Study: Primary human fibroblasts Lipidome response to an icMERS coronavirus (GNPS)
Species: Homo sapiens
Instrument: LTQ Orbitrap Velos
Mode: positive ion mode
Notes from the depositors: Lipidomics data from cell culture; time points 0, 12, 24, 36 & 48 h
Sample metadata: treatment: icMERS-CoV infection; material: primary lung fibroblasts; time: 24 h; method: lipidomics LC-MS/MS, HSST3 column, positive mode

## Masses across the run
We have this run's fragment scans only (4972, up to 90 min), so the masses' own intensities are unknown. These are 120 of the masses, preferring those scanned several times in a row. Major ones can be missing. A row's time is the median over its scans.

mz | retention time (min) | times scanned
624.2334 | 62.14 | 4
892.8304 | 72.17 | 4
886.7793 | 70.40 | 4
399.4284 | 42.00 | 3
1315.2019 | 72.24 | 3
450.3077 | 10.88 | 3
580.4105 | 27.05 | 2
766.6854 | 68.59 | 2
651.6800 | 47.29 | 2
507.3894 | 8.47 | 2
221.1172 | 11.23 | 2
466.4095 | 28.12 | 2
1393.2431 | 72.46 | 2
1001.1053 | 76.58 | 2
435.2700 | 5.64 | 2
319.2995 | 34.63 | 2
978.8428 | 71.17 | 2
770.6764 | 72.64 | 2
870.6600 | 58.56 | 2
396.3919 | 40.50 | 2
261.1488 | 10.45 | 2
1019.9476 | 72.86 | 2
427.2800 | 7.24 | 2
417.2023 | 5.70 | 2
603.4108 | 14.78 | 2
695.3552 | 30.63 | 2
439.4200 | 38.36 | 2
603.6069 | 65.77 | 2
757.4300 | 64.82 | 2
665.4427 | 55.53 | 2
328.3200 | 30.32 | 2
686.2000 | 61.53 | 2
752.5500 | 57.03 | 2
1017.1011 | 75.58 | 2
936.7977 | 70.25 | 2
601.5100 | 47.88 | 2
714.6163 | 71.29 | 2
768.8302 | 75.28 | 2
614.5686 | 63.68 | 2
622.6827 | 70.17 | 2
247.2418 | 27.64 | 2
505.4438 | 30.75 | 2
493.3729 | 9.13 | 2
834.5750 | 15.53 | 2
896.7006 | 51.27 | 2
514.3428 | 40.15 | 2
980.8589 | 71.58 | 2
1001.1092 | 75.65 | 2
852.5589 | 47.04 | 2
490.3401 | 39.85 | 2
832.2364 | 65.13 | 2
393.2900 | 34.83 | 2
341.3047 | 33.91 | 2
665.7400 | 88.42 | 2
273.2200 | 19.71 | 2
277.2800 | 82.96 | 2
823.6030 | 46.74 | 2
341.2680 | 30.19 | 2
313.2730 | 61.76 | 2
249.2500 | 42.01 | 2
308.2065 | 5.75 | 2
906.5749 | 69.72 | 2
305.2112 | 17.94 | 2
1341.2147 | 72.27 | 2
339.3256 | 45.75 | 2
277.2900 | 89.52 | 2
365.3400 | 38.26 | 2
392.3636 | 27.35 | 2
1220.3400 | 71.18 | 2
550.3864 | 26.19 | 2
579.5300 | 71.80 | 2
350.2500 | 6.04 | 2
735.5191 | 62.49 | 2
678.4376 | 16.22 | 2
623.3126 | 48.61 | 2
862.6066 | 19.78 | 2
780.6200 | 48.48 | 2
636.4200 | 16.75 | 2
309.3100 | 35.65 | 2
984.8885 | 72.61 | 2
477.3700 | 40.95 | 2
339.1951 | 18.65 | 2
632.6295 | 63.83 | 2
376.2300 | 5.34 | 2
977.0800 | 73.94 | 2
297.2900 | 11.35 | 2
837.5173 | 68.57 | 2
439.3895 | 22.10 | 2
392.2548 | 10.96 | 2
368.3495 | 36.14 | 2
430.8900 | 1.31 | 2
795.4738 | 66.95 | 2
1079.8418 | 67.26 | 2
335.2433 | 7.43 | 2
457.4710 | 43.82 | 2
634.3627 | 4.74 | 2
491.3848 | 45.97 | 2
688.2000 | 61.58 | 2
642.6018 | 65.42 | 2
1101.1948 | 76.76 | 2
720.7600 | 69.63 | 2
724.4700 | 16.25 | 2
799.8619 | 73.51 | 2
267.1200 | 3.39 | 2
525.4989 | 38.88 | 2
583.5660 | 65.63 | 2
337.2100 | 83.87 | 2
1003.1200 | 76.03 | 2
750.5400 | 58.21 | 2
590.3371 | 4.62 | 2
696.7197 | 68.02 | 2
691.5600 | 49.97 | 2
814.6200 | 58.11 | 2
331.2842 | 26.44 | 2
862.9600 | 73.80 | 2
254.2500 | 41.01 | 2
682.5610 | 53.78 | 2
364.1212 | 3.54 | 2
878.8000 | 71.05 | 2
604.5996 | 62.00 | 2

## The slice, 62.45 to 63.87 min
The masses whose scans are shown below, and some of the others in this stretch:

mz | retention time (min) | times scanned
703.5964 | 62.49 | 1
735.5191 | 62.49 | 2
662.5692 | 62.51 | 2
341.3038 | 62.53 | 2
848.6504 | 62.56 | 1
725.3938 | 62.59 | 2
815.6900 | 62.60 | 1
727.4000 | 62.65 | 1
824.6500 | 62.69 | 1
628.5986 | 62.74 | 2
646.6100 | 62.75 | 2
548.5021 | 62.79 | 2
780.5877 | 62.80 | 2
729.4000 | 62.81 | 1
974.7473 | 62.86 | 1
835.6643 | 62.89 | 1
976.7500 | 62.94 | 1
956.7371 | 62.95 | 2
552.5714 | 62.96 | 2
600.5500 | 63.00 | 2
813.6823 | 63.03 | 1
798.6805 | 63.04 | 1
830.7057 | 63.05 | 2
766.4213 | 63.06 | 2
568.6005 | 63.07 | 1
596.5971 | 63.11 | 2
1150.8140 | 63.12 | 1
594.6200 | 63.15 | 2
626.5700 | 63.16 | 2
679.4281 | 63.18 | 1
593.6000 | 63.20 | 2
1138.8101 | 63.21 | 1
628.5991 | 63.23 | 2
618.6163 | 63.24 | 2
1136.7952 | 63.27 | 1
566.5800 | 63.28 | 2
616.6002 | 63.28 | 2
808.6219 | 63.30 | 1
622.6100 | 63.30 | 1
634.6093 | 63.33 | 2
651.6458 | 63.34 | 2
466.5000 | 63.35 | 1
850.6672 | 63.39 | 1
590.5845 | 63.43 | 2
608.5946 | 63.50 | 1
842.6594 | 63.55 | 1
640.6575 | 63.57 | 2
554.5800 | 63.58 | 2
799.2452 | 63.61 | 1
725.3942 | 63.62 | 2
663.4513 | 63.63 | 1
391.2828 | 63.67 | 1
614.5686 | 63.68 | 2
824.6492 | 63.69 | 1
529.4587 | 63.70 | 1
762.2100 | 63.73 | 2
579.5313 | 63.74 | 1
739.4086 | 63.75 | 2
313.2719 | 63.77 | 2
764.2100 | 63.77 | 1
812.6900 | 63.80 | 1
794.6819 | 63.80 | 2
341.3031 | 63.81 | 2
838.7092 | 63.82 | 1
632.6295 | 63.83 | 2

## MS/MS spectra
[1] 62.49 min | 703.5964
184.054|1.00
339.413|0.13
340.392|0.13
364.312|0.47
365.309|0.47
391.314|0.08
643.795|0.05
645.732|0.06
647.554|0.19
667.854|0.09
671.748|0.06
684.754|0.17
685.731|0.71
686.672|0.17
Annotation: Ion formula C43H79N2O5+; adduct and structure open. Another ion of the same compound would help confirm this. Much of the strong signal is not assigned to this ion.

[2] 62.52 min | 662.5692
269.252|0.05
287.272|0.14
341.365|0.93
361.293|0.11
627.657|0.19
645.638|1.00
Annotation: Ion formula C41H76NO5+; adduct and structure open. This scan alone may not settle the call. Much of the strong signal is not assigned to this ion.

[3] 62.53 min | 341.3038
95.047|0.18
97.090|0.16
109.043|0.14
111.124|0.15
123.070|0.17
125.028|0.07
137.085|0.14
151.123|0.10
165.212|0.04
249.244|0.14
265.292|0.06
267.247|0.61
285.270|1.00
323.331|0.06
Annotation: Ion formula C21H41O3+; adduct and structure open. This scan alone may not settle the call.

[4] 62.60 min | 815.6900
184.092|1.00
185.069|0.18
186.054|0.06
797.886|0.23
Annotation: Tentative composition C47H94N2O6P+. What was isolated is the M+2 isotope of that ion.

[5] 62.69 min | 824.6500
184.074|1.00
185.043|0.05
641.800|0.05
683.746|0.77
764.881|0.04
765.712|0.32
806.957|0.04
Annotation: [M+H]+ of PC O-40:4, C48H90NO7P (rule-based lipid annotation).

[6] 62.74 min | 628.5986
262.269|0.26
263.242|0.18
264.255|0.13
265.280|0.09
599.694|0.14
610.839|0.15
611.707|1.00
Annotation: Ion formula C42H78NO2+; adduct and structure open. This scan alone may not settle the call. Much of the strong signal is not assigned to this ion.

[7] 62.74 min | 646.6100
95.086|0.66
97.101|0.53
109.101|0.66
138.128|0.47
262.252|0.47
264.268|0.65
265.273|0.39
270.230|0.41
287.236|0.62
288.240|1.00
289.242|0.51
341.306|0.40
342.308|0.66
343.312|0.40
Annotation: Lipid: Cer 42:3;O2 (C42H79NO3, [M+H]+).
Peak assignments:
  341.306 C21H41O3+
  287.236 C20H31O+
  264.268 C18H34N+
  262.252 C18H32N+
  138.128 C9H16N+
  109.101 C8H13+
  97.101 C7H13+
  95.086 C7H11+

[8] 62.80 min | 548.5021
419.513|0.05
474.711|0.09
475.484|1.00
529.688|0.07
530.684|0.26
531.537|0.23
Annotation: Tentative composition C35H66NO3+. This scan alone may not settle the call. Confidence 0.77.
Peak assignments:
  475.484 C33H63O+ (loss of C2H3NO2)

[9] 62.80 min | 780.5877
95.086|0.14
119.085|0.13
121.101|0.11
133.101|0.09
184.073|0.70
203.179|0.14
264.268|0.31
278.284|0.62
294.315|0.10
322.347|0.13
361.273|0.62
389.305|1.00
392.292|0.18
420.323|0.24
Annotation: Ion formula C45H83NO7P+; adduct and structure open. Confidence 1.00. Likely class: Glycerophospholipids.
Peak assignments:
  389.305 C25H41O3+
  361.273 C23H37O3+
  322.347 C22H44N+
  294.315 C20H40N+
  278.284 C19H36N+
  264.268 C18H34N+
  203.179 C15H23+
  184.073 C5H15NO4P+
  133.101 C10H13+
  121.101 C9H13+
  119.085 C9H11+
  95.086 C7H11+

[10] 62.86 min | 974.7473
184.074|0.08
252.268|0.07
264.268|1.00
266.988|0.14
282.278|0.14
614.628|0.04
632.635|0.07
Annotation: C54H104NO13+; most likely C54H103NO13 as [M+H]+. No structure assigned. Confidence 0.95.
Peak assignments:
  632.635 C42H82NO2+
  614.628 C42H80NO+
  282.278 C18H36NO+
  264.268 C18H34N+
  252.268 C17H34N+
Structure candidates for C54H103NO13 [M+H]+, most likely first:
  CCCCCCCCCCCCCC=CC(O)C(COC1OC(CO)C(O)C(O)C1OC1OC(CO)C(O)C(O)C1O)NC(=O)CCCCCCCCCCCCCCCCCCCCCCC 0.13
  CCCCCCCCCCCCCC=CC(O)C(COC1OC(CO)C(O)C(OC2OC(CO)C(O)C(O)C2O)C1O)NC(=O)CCCCCCCCCCCCCCCCCCCCCCC 0.12
  not listed 0.75

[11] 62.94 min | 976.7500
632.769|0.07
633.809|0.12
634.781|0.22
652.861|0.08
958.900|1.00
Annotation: Tentative composition C54H104NO13+. What was isolated is the M+2 isotope of that ion.

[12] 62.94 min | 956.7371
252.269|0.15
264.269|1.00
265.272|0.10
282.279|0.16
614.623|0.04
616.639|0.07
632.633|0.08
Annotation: C54H102NO12+; most likely C54H103NO13 as [M+H-H2O]+. No structure assigned. Confidence 0.99. Likely class: Sphingolipids.
Peak assignments:
  632.633 C42H82NO2+
  616.639 C42H82NO+
  614.623 C42H80NO+
  282.279 C18H36NO+
  264.269 C18H34N+
  252.269 C17H34N+

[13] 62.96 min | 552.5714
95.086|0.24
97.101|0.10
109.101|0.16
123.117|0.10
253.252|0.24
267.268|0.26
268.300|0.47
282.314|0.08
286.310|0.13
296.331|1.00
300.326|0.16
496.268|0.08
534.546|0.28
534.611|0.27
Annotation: C36H74NO2+; most likely C36H73NO2 as [M+H]+. No structure assigned. Confidence 0.74.
Peak assignments:
  300.326 C19H42NO+
  296.331 C20H42N+
  286.310 C18H40NO+
  282.314 C19H40N+
  268.300 C18H38N+
  267.268 C18H35O+
  253.252 C17H33O+
  123.117 C9H15+
  109.101 C8H13+
  97.101 C7H13+
  95.086 C7H11+
Structure candidates for C36H73NO2 [M+H]+, most likely first:
  N-(1-hydroxyoctadecan-2-yl)octadecanamide, CCCCCCCCCCCCCCCCCC(=O)NC(CO)CCCCCCCCCCCCCCCC 0.06
  N-hydroxy-N-octadecyloctadecanamide, CCCCCCCCCCCCCCCCCCN(O)C(=O)CCCCCCCCCCCCCCCCC 0.05
  not listed 0.89

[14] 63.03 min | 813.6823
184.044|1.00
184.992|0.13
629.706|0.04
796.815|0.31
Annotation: Probably SM 42:2;O2, C47H93N2O6P, as [M+H]+. Another ion of the same compound would help confirm this. Confidence 0.82.

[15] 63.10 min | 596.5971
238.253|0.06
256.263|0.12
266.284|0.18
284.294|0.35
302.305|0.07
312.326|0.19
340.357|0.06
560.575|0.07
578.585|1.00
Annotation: C38H78NO3+; most likely C38H77NO3 as [M+H]+. No structure assigned. Confidence 0.98. Likely class: Sphingolipids.
Peak assignments:
  578.585 C38H76NO2+ (loss of H2O)
  560.575 C38H74NO+ (loss of 2 H2O)
  340.357 C22H46NO+
  312.326 C20H42NO+
  302.305 C18H40NO2+
  284.294 C18H38NO+
  266.284 C18H36N+
  256.263 C16H34NO+
  238.253 C16H32N+

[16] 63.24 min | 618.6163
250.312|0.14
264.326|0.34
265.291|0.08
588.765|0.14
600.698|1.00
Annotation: Ion formula C41H80NO2+; adduct and structure open. This scan alone may not settle the call. Much of the strong signal is not assigned to this ion.

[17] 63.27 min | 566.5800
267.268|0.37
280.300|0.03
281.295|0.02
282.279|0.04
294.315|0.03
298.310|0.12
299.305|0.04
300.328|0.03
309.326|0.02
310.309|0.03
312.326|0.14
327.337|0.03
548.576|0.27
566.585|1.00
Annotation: C37H76NO2+; most likely C37H75NO2 as [M+H]+. No structure assigned. Confidence 0.91.
Peak assignments:
  566.585 C37H76NO2+ precursor
  548.576 C37H74NO+ (loss of H2O)
  312.326 C20H42NO+
  310.309 C20H40NO+
  300.328 C19H42NO+
  298.310 C19H40NO+
  294.315 C20H40N+
  282.279 C18H36NO+
  280.300 C19H38N+
  267.268 C18H35O+

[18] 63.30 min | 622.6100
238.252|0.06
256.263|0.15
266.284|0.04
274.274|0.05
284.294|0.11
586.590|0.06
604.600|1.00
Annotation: C40H80NO3+; most likely C40H79NO3 as [M+H]+. No structure assigned. Confidence 1.00. Likely class: Sphingolipids.
Peak assignments:
  604.600 C40H78NO2+ (loss of H2O)
  586.590 C40H76NO+ (loss of 2 H2O)
  284.294 C18H38NO+
  274.274 C16H36NO2+
  266.284 C18H36N+
  256.263 C16H34NO+
  238.252 C16H32N+

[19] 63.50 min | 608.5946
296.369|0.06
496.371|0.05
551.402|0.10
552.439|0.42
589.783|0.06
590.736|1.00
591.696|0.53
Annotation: Tentative composition C39H78NO3+.

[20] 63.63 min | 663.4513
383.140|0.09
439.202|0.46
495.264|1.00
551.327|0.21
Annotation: Tris(2,4-di-tert-butylphenyl)phosphate, C42H63O4P, [M+H]+, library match (level 2). SMILES CC(C)(C)c1ccc(OP(=O)(Oc2ccc(C(C)(C)C)cc2C(C)(C)C)Oc2ccc(C(C)(C)C)cc2C(C)(C)C)c(C(C)(C)C)c1.
Peak assignments:
  551.327 C34H48O4P+
  495.264 C30H40O4P+
  439.202 C26H32O4P+
  383.140 C22H24O4P+

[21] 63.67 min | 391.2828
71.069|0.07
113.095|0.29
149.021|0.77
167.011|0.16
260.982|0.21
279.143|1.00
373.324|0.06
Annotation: Tentative composition C24H39O4+. This scan alone may not settle the call. Much of the strong signal is not assigned to this ion.

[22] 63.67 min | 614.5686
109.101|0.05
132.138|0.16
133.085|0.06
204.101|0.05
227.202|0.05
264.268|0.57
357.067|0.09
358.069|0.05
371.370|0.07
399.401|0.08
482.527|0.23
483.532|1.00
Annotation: Tentative composition C37H76NO5+. This scan alone may not settle the call.

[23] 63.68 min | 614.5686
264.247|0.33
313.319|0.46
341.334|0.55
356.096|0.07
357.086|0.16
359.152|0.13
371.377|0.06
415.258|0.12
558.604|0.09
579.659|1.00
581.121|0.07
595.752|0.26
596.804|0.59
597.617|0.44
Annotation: Tentative composition C37H76NO5+. This scan alone may not settle the call.

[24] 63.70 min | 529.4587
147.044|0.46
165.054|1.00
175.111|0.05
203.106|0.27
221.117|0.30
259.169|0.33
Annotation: Tentatively CCCCCCCCCCCCCCCCCCOC(=O)C=Cc1cc(C(C)(C)C)c(O)c(C(C)(C)C)c1 or a related isomer (C35H60O3, [M+H]+). Confidence 0.52. Likely class: Fatty Acyls.
Peak assignments:
  259.169 C17H23O2+
  221.117 C13H17O3+
  203.106 C13H15O2+
  175.111 C12H15O+
  165.054 C9H9O3+
  147.044 C9H7O2+
Structure candidates for C35H60O3 [M+H]+, most likely first:
  CCCCCCCCCCCCCCCCCCOC(=O)C=Cc1cc(C(C)(C)C)c(O)c(C(C)(C)C)c1 0.40
  not listed 0.60

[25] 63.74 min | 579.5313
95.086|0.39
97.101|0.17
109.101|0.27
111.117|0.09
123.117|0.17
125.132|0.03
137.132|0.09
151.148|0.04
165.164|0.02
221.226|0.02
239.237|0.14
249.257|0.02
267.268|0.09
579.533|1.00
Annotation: Tentative composition C37H71O4+.
Peak assignments:
  579.533 C37H71O4+ precursor
  267.268 C18H35O+
  249.257 C18H33+
  239.237 C16H31O+
  221.226 C16H29+
  165.164 C12H21+
  151.148 C11H19+
  137.132 C10H17+
  125.132 C9H17+
  123.117 C9H15+
  111.117 C8H15+
  109.101 C8H13+
  97.101 C7H13+
  95.086 C7H11+

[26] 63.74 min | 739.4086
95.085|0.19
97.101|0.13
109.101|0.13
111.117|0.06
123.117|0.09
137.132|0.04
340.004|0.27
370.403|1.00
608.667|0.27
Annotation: Small ions: 111.117 C8H15+, 97.101 C7H13+.

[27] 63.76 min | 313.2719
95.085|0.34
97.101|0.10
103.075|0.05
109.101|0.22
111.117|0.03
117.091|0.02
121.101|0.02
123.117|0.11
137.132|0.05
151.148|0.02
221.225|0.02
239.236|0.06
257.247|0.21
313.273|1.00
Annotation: Probably MG 16:0, C19H38O4, as [M+H-H2O]+. Confidence 0.73.
Peak assignments:
  313.273 C19H37O3+ precursor
  257.247 C16H33O2+ (loss of C3H4O)
  239.236 C16H31O+ (loss of C3H6O2)
  221.225 C16H29+ (loss of C3H8O3)
  151.148 C11H19+
  137.132 C10H17+
  123.117 C9H15+
  121.101 C9H13+
  117.091 C6H13O2+
  111.117 C8H15+
  109.101 C8H13+
  103.075 C5H11O2+
  97.101 C7H13+
  95.085 C7H11+

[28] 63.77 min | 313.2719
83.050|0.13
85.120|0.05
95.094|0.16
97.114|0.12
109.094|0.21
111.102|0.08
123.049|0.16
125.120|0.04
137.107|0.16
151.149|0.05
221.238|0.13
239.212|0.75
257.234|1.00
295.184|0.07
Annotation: Ion formula C19H37O3+; adduct and structure open. This scan alone may not settle the call.

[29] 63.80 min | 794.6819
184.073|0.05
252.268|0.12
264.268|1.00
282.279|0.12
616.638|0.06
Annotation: C48H92NO7+; most likely C48H93NO8 as [M+H-H2O]+. No structure assigned. This scan alone may not settle the call. Confidence 0.92.
Peak assignments:
  616.638 C42H82NO+
  282.279 C18H36NO+
  264.268 C18H34N+
  252.268 C17H34N+

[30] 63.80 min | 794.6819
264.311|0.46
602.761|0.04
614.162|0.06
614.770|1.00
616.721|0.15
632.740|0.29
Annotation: Ion formula C48H92NO7+; adduct and structure open. This scan alone may not settle the call. Much of the strong signal is not assigned to this ion.

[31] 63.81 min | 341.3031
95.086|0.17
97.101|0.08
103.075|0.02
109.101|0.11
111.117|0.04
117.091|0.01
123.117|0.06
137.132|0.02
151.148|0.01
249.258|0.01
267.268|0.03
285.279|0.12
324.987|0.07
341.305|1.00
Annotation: Probably MG 18:0, C21H42O4, as [M+H-H2O]+. Confidence 0.83.
Peak assignments:
  341.305 C21H41O3+ precursor
  285.279 C18H37O2+ (loss of C3H4O)
  267.268 C18H35O+ (loss of C3H6O2)
  249.258 C18H33+ (loss of C3H8O3)
  151.148 C11H19+
  137.132 C10H17+
  123.117 C9H15+
  117.091 C6H13O2+
  111.117 C8H15+
  109.101 C8H13+
  103.075 C5H11O2+
  97.101 C7H13+
  95.086 C7H11+

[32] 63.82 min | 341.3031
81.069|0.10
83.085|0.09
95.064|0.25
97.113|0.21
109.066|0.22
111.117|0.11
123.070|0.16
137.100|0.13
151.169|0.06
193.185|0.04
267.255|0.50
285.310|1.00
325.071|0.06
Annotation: Ion formula C21H41O3+; adduct and structure open. This scan alone may not settle the call.

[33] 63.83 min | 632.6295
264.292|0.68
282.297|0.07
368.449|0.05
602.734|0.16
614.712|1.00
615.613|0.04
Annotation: Reads as inorganic or metal-containing ion. Confidence 0.80.

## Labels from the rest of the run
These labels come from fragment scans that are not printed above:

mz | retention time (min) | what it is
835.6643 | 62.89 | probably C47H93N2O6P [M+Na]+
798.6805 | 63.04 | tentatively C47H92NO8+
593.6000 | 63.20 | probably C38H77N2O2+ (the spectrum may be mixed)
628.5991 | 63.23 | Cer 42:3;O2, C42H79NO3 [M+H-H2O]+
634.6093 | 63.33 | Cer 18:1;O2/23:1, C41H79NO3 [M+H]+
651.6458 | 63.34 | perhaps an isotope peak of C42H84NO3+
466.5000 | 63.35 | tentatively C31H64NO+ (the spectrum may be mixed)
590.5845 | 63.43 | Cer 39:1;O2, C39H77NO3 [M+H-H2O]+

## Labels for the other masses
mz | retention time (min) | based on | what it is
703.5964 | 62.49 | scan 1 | probably C43H79N2O5+ (the spectrum may be mixed)
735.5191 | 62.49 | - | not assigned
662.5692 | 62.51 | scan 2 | probably C41H76NO5+ (the spectrum may be mixed)
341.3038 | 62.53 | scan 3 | probably C21H41O3+
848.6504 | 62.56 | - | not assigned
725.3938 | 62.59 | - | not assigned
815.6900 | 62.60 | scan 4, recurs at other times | perhaps an isotope peak of C47H94N2O6P+ (perhaps background, or a peak's tail)
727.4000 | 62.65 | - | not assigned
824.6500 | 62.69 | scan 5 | PC O-40:4, C48H90NO7P [M+H]+
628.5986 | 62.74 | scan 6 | probably C42H78NO2+ (the spectrum may be mixed)
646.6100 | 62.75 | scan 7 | Cer 42:3;O2, C42H79NO3 [M+H]+
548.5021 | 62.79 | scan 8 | tentatively C35H66NO3+
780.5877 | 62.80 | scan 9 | C45H83NO7P+
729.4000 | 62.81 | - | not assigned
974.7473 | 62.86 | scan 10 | probably C54H103NO13 [M+H]+
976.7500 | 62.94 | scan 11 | perhaps an isotope peak of C54H104NO13+
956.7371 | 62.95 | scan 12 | probably C54H103NO13 [M+H-H2O]+
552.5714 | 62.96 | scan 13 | probably C36H73NO2 [M+H]+
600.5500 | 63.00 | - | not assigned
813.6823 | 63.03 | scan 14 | likely SM 42:2;O2, C47H93N2O6P [M+H]+
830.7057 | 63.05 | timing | probably [M+NH4]+ of the molecule that gives 813.6823 (likely SM 42:2;O2)
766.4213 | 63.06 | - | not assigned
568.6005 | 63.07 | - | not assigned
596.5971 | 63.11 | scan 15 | probably C38H77NO3 [M+H]+
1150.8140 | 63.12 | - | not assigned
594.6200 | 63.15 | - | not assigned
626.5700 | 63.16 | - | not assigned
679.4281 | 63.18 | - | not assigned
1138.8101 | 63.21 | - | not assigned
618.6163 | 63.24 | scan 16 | probably C41H80NO2+ (the spectrum may be mixed)
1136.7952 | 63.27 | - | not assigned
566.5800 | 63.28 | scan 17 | probably C37H75NO2 [M+H]+
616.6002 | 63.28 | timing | probably [M+H-H2O]+ of the molecule that gives 634.6093 (Cer 18:1;O2/23:1)
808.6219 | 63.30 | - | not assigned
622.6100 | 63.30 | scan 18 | probably C40H79NO3 [M+H]+
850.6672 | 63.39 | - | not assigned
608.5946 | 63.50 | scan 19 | tentatively C39H78NO3+
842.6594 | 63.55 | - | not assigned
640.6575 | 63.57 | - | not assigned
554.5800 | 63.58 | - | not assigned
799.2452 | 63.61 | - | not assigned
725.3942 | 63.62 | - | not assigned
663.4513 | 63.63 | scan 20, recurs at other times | putatively Tris(2,4-di-tert-butylphenyl)phosphate, C42H63O4P [M+H]+, usually a lab contaminant (perhaps background, or a peak's tail)
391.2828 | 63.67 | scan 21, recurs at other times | tentatively C24H39O4+ (the spectrum may be mixed) (perhaps background, or a peak's tail)
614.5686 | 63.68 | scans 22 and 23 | tentatively C37H76NO5+
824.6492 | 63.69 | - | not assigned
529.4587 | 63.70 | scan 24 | tentatively CCCCCCCCCCCCCCCCCCOC(=O)C=Cc1cc(C(C)(C)C)c(O)c(C(C)(C)C)c1 or an isomer, C35H60O3 [M+H]+, usually a lab contaminant
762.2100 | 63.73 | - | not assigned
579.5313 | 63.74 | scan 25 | tentatively C37H71O4+
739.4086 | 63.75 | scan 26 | not assigned
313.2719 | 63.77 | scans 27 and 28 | likely MG 16:0, C19H38O4 [M+H-H2O]+
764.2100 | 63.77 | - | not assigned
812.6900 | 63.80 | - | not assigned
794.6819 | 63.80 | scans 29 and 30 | probably C48H93NO8 [M+H-H2O]+
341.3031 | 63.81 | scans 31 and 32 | likely MG 18:0, C21H42O4 [M+H-H2O]+
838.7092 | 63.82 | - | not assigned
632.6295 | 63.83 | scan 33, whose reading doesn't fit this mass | not assigned

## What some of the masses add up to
- At 63.03 min, 2 masses probably come from one molecule, likely SM 42:2;O2 (C47H93N2O6P): 813.6823 [M+H]+ and 830.7057 [M+NH4]+.
- At 63.33 min, 2 masses probably come from one molecule, Cer 18:1;O2/23:1 (C41H79NO3): 634.6093 [M+H]+ and 616.6002 [M+H-H2O]+.